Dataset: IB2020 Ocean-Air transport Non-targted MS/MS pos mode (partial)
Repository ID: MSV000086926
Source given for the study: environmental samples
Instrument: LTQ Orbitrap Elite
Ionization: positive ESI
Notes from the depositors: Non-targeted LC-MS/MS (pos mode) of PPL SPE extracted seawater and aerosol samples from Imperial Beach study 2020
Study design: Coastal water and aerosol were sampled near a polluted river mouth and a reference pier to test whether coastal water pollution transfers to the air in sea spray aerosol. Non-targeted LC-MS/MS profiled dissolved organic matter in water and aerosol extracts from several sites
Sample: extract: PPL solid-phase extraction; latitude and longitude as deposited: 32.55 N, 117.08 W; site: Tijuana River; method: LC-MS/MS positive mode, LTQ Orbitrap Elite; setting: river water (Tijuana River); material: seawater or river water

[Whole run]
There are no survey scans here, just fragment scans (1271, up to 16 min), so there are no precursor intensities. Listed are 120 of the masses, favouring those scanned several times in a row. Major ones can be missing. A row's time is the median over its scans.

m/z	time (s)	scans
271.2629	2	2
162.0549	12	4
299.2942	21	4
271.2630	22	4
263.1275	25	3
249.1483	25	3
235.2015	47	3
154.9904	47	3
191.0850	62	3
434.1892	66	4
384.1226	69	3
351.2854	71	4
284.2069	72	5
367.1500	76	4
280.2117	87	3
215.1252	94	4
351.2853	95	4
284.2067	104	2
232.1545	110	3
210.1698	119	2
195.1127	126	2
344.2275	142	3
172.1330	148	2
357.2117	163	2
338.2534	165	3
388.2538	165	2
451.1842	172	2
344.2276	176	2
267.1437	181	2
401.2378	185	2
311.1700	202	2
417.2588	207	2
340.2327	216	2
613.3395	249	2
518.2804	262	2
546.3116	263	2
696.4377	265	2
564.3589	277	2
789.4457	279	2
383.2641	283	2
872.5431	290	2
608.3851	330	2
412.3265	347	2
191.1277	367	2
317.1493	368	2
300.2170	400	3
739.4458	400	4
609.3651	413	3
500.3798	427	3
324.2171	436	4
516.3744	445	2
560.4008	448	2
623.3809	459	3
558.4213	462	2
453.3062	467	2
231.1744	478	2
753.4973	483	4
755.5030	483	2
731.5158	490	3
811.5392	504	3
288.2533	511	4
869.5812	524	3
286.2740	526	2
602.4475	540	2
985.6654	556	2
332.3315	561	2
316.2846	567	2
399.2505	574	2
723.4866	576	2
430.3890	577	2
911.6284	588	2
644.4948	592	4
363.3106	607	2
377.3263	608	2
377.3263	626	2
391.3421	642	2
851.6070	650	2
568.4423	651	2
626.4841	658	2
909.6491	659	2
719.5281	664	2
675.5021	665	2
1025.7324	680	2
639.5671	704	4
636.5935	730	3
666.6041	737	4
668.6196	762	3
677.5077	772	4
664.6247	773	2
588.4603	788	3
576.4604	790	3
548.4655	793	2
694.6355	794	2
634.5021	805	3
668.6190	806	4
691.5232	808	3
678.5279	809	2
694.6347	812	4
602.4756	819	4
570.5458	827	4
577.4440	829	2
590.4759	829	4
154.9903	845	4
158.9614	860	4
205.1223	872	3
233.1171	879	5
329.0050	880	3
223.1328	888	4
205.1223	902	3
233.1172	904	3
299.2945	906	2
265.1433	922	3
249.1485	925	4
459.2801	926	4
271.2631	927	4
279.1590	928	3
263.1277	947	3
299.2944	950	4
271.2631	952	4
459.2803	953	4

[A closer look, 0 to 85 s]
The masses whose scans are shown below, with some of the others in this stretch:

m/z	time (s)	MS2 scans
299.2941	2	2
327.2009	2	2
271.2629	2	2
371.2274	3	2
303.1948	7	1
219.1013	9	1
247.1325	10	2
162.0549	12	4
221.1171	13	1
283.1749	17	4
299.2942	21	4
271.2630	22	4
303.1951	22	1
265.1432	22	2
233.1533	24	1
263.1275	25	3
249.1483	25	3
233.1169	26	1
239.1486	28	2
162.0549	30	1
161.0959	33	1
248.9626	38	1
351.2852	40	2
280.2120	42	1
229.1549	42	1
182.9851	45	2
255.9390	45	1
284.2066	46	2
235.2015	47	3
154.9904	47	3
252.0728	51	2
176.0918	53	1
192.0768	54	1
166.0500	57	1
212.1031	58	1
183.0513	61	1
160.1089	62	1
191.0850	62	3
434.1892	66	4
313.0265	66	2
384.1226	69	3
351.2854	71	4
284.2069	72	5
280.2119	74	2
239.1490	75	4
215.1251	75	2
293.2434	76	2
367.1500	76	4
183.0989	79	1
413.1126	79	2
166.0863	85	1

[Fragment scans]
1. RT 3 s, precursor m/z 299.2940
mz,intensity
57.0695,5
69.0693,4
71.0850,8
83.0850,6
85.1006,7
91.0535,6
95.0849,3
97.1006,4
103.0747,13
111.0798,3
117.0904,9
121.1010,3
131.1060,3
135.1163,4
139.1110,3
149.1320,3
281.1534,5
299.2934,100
Tentatively Methyl stearate, CCCCCCCCCCCCCCCCCC(=O)OC or a related isomer (C19H38O2, [M+H]+).
Candidates for C19H38O2 [M+H]+, with the chance of each: 0.26 Methyl stearate, CCCCCCCCCCCCCCCCCC(=O)OC; 0.74 none of these
Peaks: 299.2934 = C19H39O2+ precursor; 149.1320 = C11H17+; 139.1110 = C9H15O+; 135.1163 = C10H15+; 131.1060 = C7H15O2+ (C12H24 lost); 121.1010 = C9H13+; 117.0904 = C6H13O2+ (C13H26 lost); 111.0798 = C7H11O+; 103.0747 = C5H11O2+ (C14H28 lost); 97.1006 = C7H13+; 95.0849 = C7H11+; 85.1006 = C6H13+; 83.0850 = C6H11+; 71.0850 = C5H11+; 69.0693 = C5H9+; 57.0695 = C4H9+

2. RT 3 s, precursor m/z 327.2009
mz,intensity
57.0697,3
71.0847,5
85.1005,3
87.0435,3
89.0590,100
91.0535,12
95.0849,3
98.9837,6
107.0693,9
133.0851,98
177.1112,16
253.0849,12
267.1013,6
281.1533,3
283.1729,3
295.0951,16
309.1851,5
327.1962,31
[M+H]+ of C14H30O8; probably heptaethylene glycol, OCCOCCOCCOCCOCCOCCOCCO or a near isomer.
Candidates for C14H30O8 [M+H]+, with the chance of each: 0.44 heptaethylene glycol, OCCOCCOCCOCCOCCOCCOCCO; 0.56 none of these
Peaks: 327.1962 = C14H31O8+ precursor; 177.1112 = C8H17O4+ (C6H14O4 lost); 133.0851 = C6H13O3+ (C8H18O5 lost); 107.0693 = C4H11O3+; 91.0535 = C7H7+; 89.0590 = C4H9O2+; 71.0847 = C5H11+

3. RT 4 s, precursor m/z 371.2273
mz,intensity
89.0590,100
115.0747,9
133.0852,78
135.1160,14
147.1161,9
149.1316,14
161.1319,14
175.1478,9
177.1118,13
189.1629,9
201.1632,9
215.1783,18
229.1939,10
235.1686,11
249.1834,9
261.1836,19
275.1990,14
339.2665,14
[M+H]+ of C16H34O9; probably Octaethylene glycol, OCCOCCOCCOCCOCCOCCOCCOCCO or a near isomer.
Candidates for C16H34O9 [M+H]+, with the chance of each: 0.37 Octaethylene glycol, OCCOCCOCCOCCOCCOCCOCCOCCO; 0.63 none of these
Peaks: 235.1686 = C15H23O2+; 201.1632 = C15H21+; 189.1629 = C14H21+; 177.1118 = C8H17O4+ (C8H18O5 lost); 175.1478 = C13H19+; 161.1319 = C12H17+; 149.1316 = C11H17+; 147.1161 = C11H15+; 135.1160 = C10H15+; 133.0852 = C6H13O3+; 115.0747 = C6H11O2+; 89.0590 = C4H9O2+

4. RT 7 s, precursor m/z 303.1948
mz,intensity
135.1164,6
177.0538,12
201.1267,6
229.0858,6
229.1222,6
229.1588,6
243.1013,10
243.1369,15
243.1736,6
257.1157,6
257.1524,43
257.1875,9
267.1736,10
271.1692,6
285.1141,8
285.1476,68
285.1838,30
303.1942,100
The ion is C19H27O3+.
Candidates for C19H26O3 [M+H]+, with the chance of each: 0.05 formestane, CC12CCC3C(CCC4=C(O)C(=O)CCC43C)C1CCC2=O; 0.05 9alpha-hydroxy-androst-4-ene-3,17-dione, CC12CCC3(O)C(CCC4=CC(=O)CCC43C)C1CCC2=O; 0.04 CC12CCC3C(CC=C4CC(=O)CCC43C)C1CC(O)C2=O; 0.03 CC12CCC3C(CCC4=CC(=O)CCC43C)C1CC(=O)OC2; 0.83 none of these
Peaks: 303.1942 = C19H27O3+ precursor; 285.1838 = C19H25O2+ (H2O lost); 267.1736 = C19H23O+ (2 H2O lost); 257.1524 = C17H21O2+ (C2H6O lost); 243.1736 = C17H23O+ (C2H4O2 lost); 243.1369 = C16H19O2+ (C3H8O lost); 201.1267 = C14H17O+ (C5H10O2 lost); 177.0538 = C10H9O3+ (C9H18 lost); 135.1164 = C10H15+ (C9H12O3 lost)

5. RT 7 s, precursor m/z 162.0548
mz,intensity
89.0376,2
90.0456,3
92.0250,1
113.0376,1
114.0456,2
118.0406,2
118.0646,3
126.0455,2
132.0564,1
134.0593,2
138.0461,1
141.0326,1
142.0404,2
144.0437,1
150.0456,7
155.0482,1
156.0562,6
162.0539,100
The ion is C9H8NO2+.

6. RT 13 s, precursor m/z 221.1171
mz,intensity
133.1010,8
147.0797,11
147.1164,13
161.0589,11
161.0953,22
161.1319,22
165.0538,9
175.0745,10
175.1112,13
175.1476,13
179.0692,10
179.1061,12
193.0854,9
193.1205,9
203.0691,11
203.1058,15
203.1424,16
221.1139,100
Precursor loses H2O to 203.1058, CH2O2 to 175.1112, C2H4O2 to 161.0953, C2H2O3 to 147.1164. By mass alone: 161.1319 C12H17+, 147.1164 C11H15+, 133.1010 C10H13+.

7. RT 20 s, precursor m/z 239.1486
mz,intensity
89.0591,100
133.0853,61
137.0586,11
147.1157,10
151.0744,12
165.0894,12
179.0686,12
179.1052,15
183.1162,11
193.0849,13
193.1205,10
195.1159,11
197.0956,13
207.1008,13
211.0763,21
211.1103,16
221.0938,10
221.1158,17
Candidate ion formulas, none certain: C10H23O6+, score 0.22. By mass alone: 133.0853 C6H13O3+, 89.0591 C4H9O2+. Possible markers: 133.0853 (polyethylene glycol unit), 89.0591 (polyethylene glycol unit).

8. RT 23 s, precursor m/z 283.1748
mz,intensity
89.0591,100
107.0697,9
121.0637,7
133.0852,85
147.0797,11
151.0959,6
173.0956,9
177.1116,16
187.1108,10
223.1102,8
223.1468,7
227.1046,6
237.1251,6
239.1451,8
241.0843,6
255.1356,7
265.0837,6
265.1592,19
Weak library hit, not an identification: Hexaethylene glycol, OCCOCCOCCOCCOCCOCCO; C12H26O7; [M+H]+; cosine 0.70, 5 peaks. Candidate ion formulas, none certain: C12H27O7+, score 0.68. If right, neutral C12H26O7, [M+H]+. Assuming C12H27O7+: assigned ions: 177.1116 C8H17O4+, 151.0959 C6H15O4+, 147.0797 C10H11O+, 133.0852 C6H13O3+, 121.0637 C8H9O+, 107.0697 C4H11O3+, 89.0591 C4H9O2+.

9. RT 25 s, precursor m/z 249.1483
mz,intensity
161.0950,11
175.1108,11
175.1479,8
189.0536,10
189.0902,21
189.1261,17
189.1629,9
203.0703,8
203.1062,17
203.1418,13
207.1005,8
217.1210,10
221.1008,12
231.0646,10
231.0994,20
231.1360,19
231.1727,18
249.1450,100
Precursor loses H2O to 231.1360, CH2O2 to 203.1418, C2H6O to 203.1062, C2H4O2 to 189.1261.

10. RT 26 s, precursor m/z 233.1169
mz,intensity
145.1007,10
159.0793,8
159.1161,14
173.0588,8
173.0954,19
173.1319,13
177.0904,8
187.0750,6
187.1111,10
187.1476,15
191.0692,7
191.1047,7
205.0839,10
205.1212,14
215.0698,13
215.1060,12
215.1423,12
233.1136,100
Precursor loses H2O to 215.1060, CO to 205.1212, C2H4O2 to 173.0954, C2H2O3 to 159.1161. By mass alone: 173.1319 C13H17+, 159.1161 C12H15+, 145.1007 C11H13+.

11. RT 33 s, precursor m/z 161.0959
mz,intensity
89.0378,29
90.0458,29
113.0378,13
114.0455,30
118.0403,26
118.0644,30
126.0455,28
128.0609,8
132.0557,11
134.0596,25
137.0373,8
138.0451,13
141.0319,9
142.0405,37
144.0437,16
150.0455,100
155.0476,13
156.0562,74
The ion is C11H13O+. This scan alone may not settle the call.

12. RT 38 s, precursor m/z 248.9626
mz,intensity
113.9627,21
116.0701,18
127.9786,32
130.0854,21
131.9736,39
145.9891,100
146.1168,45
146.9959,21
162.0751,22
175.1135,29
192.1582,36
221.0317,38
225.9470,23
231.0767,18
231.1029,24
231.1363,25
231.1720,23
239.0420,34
Reads as iron adduct ion (FeC5H9N2O4S+). This scan alone may not settle the call.

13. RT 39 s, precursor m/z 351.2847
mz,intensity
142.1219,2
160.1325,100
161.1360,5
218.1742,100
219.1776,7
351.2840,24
Tentatively CC(O)COC(C)CN(CCN(CC(C)O)CC(C)O)CC(C)O (C17H38N2O5, [M+H]+).
Candidates for C17H38N2O5 [M+H]+, with the chance of each: 0.62 CC(O)COC(C)CN(CCN(CC(C)O)CC(C)O)CC(C)O; 0.38 none of these
Peaks: 351.2840 = C17H39N2O5+ precursor; 218.1742 = C11H24NO3+ (C6H15NO2 lost); 160.1325 = C8H18NO2+ (C9H21NO3 lost)

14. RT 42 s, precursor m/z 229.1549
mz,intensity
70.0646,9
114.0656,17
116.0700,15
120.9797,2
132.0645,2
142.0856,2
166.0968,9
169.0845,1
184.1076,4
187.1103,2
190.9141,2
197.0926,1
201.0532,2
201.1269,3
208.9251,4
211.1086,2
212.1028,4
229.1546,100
The ion is C11H21N2O3+. This scan alone may not settle the call.

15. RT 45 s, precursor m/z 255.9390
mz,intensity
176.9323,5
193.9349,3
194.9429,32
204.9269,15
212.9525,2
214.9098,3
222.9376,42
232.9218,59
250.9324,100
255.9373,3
Reads as inorganic or metal-containing ion.

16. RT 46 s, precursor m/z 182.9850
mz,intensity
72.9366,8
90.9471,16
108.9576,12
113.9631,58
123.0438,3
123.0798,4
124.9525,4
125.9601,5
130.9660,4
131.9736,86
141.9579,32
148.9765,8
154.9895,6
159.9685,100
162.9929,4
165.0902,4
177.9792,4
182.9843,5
Reads as inorganic or metal-containing ion.

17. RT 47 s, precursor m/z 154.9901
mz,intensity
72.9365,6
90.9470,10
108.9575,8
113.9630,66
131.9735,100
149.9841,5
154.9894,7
Reads as inorganic or metal-containing ion.

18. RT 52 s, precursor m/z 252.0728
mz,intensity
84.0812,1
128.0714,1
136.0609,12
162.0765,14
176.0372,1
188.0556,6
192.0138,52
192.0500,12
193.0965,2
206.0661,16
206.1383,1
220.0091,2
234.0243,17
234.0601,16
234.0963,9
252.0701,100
Likely formula C9H9N5O4 ([M+H]+, ion C9H10N5O4+). Class: Carboxylic acids and derivatives.
Candidates for C9H9N5O4 [M+H]+, with the chance of each: 0.38 2-(9H-purin-6-ylamino)butanedioic acid, O=C(O)CC(Nc1ncnc2[nH]cnc12)C(=O)O; 0.62 none of these
Peaks: 252.0701 = C9H10N5O4+ precursor; 234.0601 = C9H8N5O3+ (H2O lost); 206.0661 = C8H8N5O2+ (CH2O2 lost); 192.0500 = C7H6N5O2+ (C2H4O2 lost); 188.0556 = C8H6N5O+ (CH2O2 + H2O lost); 162.0765 = C7H8N5+ (C2H2O4 lost); 136.0609 = C5H6N5+ (C4H4O4 lost)

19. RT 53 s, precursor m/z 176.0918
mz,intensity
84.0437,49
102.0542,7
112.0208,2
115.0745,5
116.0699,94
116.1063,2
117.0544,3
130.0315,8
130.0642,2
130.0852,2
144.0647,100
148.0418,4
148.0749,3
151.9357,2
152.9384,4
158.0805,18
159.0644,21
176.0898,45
Tentatively dimethyl 2-aminopentanedioate, COC(=O)CCC(N)C(=O)OC (C7H13NO4, [M+H]+). Class: Carboxylic acids and derivatives.
Candidates for C7H13NO4 [M+H]+, with the chance of each: 0.68 dimethyl 2-aminopentanedioate, COC(=O)CCC(N)C(=O)OC; 0.32 none of these
Peaks: 176.0898 = C7H14NO4+ precursor; 159.0644 = C7H11O4+ (NH3 lost); 158.0805 = C7H12NO3+ (H2O lost); 144.0647 = C6H10NO3+ (CH4O lost); 116.0699 = C5H10NO2+ (C2H4O2 lost); 115.0745 = C6H11O2+ (CH3NO2 lost); 102.0542 = C4H8NO2+ (C3H6O2 lost); 84.0437 = C4H6NO+ (C3H8O3 lost)

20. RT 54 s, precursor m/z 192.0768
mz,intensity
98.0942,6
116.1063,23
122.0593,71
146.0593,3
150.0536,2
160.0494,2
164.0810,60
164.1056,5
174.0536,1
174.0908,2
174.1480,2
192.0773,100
Precursor loses CO to 164.0810. By mass alone: 122.0593 C7H8NO+, 116.1063 C6H14NO+.

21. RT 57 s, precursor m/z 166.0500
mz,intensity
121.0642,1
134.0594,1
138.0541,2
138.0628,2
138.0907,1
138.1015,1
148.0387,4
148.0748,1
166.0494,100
Tentative composition C8H8NO3+.

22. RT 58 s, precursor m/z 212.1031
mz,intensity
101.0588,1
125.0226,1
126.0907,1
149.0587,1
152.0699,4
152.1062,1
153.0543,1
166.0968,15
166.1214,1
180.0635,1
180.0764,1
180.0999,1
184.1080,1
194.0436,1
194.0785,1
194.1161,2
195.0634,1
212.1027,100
Likely formula C9H13N3O3 ([M+H]+, ion C9H14N3O3+).
Peaks: 212.1027 = C9H14N3O3+ precursor; 184.1080 = C8H14N3O2+ (CO lost); 180.0764 = C8H10N3O2+ (CH4O lost); 166.0968 = C8H12N3O+ (CH2O2 lost); 153.0543 = C8H9O3+ (CH5N3 lost); 152.0699 = C8H10NO2+ (CH4N2O lost); 126.0907 = C7H12NO+ (C2H2N2O2 lost); 125.0226 = C6H5O3+ (C3H9N3 lost); 101.0588 = C5H9O2+ (C4H5N3O lost)

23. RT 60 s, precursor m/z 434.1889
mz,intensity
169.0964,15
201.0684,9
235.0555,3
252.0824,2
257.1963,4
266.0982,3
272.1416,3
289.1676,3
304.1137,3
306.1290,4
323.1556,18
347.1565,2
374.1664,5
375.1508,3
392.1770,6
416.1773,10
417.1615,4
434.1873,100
Candidate ion formulas, none certain: C25H28N3O2S+, score 0.34. Precursor loses H2O to 416.1773, C2H2O to 392.1770, C2H4O2 to 374.1664. By mass alone: 169.0964 C8H13N2O2+.

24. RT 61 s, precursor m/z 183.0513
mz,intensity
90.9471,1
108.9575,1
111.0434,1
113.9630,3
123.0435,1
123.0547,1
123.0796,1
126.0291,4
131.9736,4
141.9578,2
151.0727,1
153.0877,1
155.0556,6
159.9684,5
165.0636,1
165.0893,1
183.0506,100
Likely formula C6H6N4O3 ([M+H]+, ion C6H7N4O3+).

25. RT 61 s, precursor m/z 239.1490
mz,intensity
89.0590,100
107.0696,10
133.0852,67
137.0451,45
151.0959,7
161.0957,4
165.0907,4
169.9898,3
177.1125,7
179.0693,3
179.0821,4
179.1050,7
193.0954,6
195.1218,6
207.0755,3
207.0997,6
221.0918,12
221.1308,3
By mass alone: 151.0959 C6H15O4+, 137.0451 C5H5N4O+, 133.0852 C6H13O3+, 107.0696 C4H11O3+, 89.0590 C4H9O2+. Possible markers: 133.0852 (polyethylene glycol unit), 89.0590 (polyethylene glycol unit).

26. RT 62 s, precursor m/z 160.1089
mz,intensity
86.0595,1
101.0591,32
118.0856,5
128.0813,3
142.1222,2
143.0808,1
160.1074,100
Precursor loses CH4O to 128.0813. By mass alone: 128.0813 C5H10N3O+, 118.0856 C5H12NO2+, 101.0591 C5H9O2+.

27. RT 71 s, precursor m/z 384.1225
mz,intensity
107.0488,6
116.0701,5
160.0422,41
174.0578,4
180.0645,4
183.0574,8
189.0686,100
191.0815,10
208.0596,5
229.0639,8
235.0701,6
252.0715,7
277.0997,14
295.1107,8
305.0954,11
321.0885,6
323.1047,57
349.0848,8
Tentatively amoxicilloic acid, CC1(C)SC(C(NC(=O)C(N)c2ccc(O)cc2)C(=O)O)NC1C(=O)O or a related isomer (C16H21N3O6S, [M+H]+). Class: Carboxylic acids and derivatives.
Peaks: 323.1047 = C15H19N2O4S+ (CH3NO2 lost); 321.0885 = C15H17N2O4S+ (CH5NO2 lost); 277.0997 = C14H17N2O2S+ (C2H5NO4 lost); 235.0701 = C11H11N2O4+ (C5H11NO2S lost); 208.0596 = C10H10NO4+ (C6H12N2O2S lost); 183.0574 = C8H11N2OS+; 180.0645 = C9H10NO3+; 174.0578 = C7H12NO2S+; 160.0422 = C6H10NO2S+; 116.0701 = C5H10NO2+; 107.0488 = C7H7O+

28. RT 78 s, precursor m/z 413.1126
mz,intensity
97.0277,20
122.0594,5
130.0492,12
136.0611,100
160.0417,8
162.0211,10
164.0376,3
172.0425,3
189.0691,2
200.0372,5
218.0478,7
By mass alone: 136.0611 C5H6N5+, 130.0492 C5H8NO3+, 97.0277 C5H5O2+. Possible markers: 136.0611 (protonated adenine).

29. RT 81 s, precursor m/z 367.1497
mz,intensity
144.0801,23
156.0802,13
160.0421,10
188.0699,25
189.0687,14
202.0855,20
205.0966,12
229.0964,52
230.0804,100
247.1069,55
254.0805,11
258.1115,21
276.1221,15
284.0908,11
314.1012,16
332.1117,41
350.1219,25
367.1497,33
[M+H]+ of C17H22N2O7; probably 1-beta-D-Glucopyranosyl-L-tryptophan, NC(Cc1cn(C2OC(CO)C(O)C(O)C2O)c2ccccc12)C(=O)O or a near isomer.
Peaks: 367.1497 = C17H23N2O7+ precursor; 350.1219 = C17H20NO7+ (NH3 lost); 332.1117 = C17H18NO6+ (H2O + NH3 lost); 314.1012 = C17H16NO5+ (2 H2O + NH3 lost); 284.0908 = C16H14NO4+; 276.1221 = C15H18NO4+ (C2H5NO3 lost); 258.1115 = C15H16NO3+ (C2H7NO4 lost); 254.0805 = C15H12NO3+; 247.1069 = C13H15N2O3+ (C4H8O4 lost); 230.0804 = C13H12NO3+ (C4H11NO4 lost); 229.0964 = C13H13N2O2+ (C4H10O5 lost); 205.0966 = C11H13N2O2+ (C6H10O5 lost); 202.0855 = C12H12NO2+ (C5H11NO5 lost); 189.0687 = C15H9+; 188.0699 = C11H10NO2+ (C6H13NO5 lost); 156.0802 = C11H10N+; 144.0801 = C10H10N+

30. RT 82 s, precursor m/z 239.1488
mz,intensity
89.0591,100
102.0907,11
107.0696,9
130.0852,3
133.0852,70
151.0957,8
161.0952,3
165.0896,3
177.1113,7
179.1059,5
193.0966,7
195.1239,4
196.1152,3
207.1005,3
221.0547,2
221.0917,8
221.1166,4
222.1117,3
By mass alone: 151.0957 C6H15O4+, 133.0852 C6H13O3+, 107.0696 C4H11O3+, 102.0907 C5H12NO+, 89.0591 C4H9O2+. Possible markers: 133.0852 (polyethylene glycol unit), 89.0591 (polyethylene glycol unit).

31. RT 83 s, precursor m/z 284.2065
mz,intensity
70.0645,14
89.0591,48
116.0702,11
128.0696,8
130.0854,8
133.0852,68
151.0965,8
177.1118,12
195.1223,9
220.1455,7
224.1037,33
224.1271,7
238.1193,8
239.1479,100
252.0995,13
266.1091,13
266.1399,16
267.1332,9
Likely formula C12H26O6 ([M+NH4]+, ion C12H30NO6+). This scan alone may not settle the call.
Candidates for C12H26O6 [M+NH4]+, with the chance of each: 0.49 3,6,9,12,15-Pentaoxaheptadecan-1-ol, CCOCCOCCOCCOCCOCCO; 0.51 none of these
Peaks: 239.1479 = C10H23O6+ (C2H7N lost); 195.1223 = C8H19O5+ (C4H11NO lost); 151.0965 = C6H15O4+ (C6H15NO2 lost); 133.0852 = C6H13O3+; 89.0591 = C4H9O2+

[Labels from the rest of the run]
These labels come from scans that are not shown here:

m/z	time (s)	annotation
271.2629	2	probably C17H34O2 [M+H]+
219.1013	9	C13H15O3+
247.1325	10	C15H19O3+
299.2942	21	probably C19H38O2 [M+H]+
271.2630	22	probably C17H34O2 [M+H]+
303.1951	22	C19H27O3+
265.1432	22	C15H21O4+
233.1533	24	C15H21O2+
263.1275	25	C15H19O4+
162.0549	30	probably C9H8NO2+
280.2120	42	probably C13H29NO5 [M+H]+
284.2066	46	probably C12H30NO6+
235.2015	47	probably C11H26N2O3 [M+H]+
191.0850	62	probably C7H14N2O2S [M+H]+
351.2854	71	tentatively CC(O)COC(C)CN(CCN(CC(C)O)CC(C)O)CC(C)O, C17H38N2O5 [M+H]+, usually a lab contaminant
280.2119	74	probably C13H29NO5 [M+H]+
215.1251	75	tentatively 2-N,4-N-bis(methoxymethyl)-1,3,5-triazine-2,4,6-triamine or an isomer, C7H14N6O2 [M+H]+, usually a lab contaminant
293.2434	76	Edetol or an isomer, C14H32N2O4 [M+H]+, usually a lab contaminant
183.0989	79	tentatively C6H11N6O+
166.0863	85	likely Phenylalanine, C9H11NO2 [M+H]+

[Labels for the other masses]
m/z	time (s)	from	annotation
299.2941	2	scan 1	tentatively Methyl stearate or an isomer, C19H38O2 [M+H]+
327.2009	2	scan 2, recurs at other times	likely heptaethylene glycol or an isomer, C14H30O8 [M+H]+, usually a lab contaminant (perhaps background, or a peak's tail)
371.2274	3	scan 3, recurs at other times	likely Octaethylene glycol or an isomer, C16H34O9 [M+H]+, usually a lab contaminant (perhaps background, or a peak's tail)
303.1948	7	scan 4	C19H27O3+
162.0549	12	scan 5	probably C9H8NO2+
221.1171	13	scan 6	unknown
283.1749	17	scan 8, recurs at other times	unknown (perhaps background, or a peak's tail)
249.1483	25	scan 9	unknown
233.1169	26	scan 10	unknown
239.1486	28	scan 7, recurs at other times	unknown (perhaps background, or a peak's tail)
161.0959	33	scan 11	probably C11H13O+
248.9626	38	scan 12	probably an iron adduct ion
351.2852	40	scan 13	tentatively CC(O)COC(C)CN(CCN(CC(C)O)CC(C)O)CC(C)O, C17H38N2O5 [M+H]+, usually a lab contaminant
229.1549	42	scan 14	probably C11H21N2O3+
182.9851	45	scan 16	probably an inorganic or metal-containing ion
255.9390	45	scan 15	probably an inorganic or metal-containing ion
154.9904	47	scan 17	probably an inorganic or metal-containing ion
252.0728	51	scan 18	probably C9H9N5O4 [M+H]+
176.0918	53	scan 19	tentatively dimethyl 2-aminopentanedioate, C7H13NO4 [M+H]+
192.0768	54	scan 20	unknown
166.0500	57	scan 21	tentatively C8H8NO3+
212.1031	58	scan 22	probably C9H13N3O3 [M+H]+
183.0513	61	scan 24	probably C6H6N4O3 [M+H]+
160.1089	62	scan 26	unknown
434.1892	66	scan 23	unknown
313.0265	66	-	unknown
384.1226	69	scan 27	tentatively amoxicilloic acid or an isomer, C16H21N3O6S [M+H]+
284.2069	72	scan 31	probably C12H26O6 [M+NH4]+
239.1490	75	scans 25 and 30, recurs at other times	unknown (perhaps background, or a peak's tail)
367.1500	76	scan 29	likely 1-beta-D-Glucopyranosyl-L-tryptophan or an isomer, C17H22N2O7 [M+H]+
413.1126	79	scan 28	unknown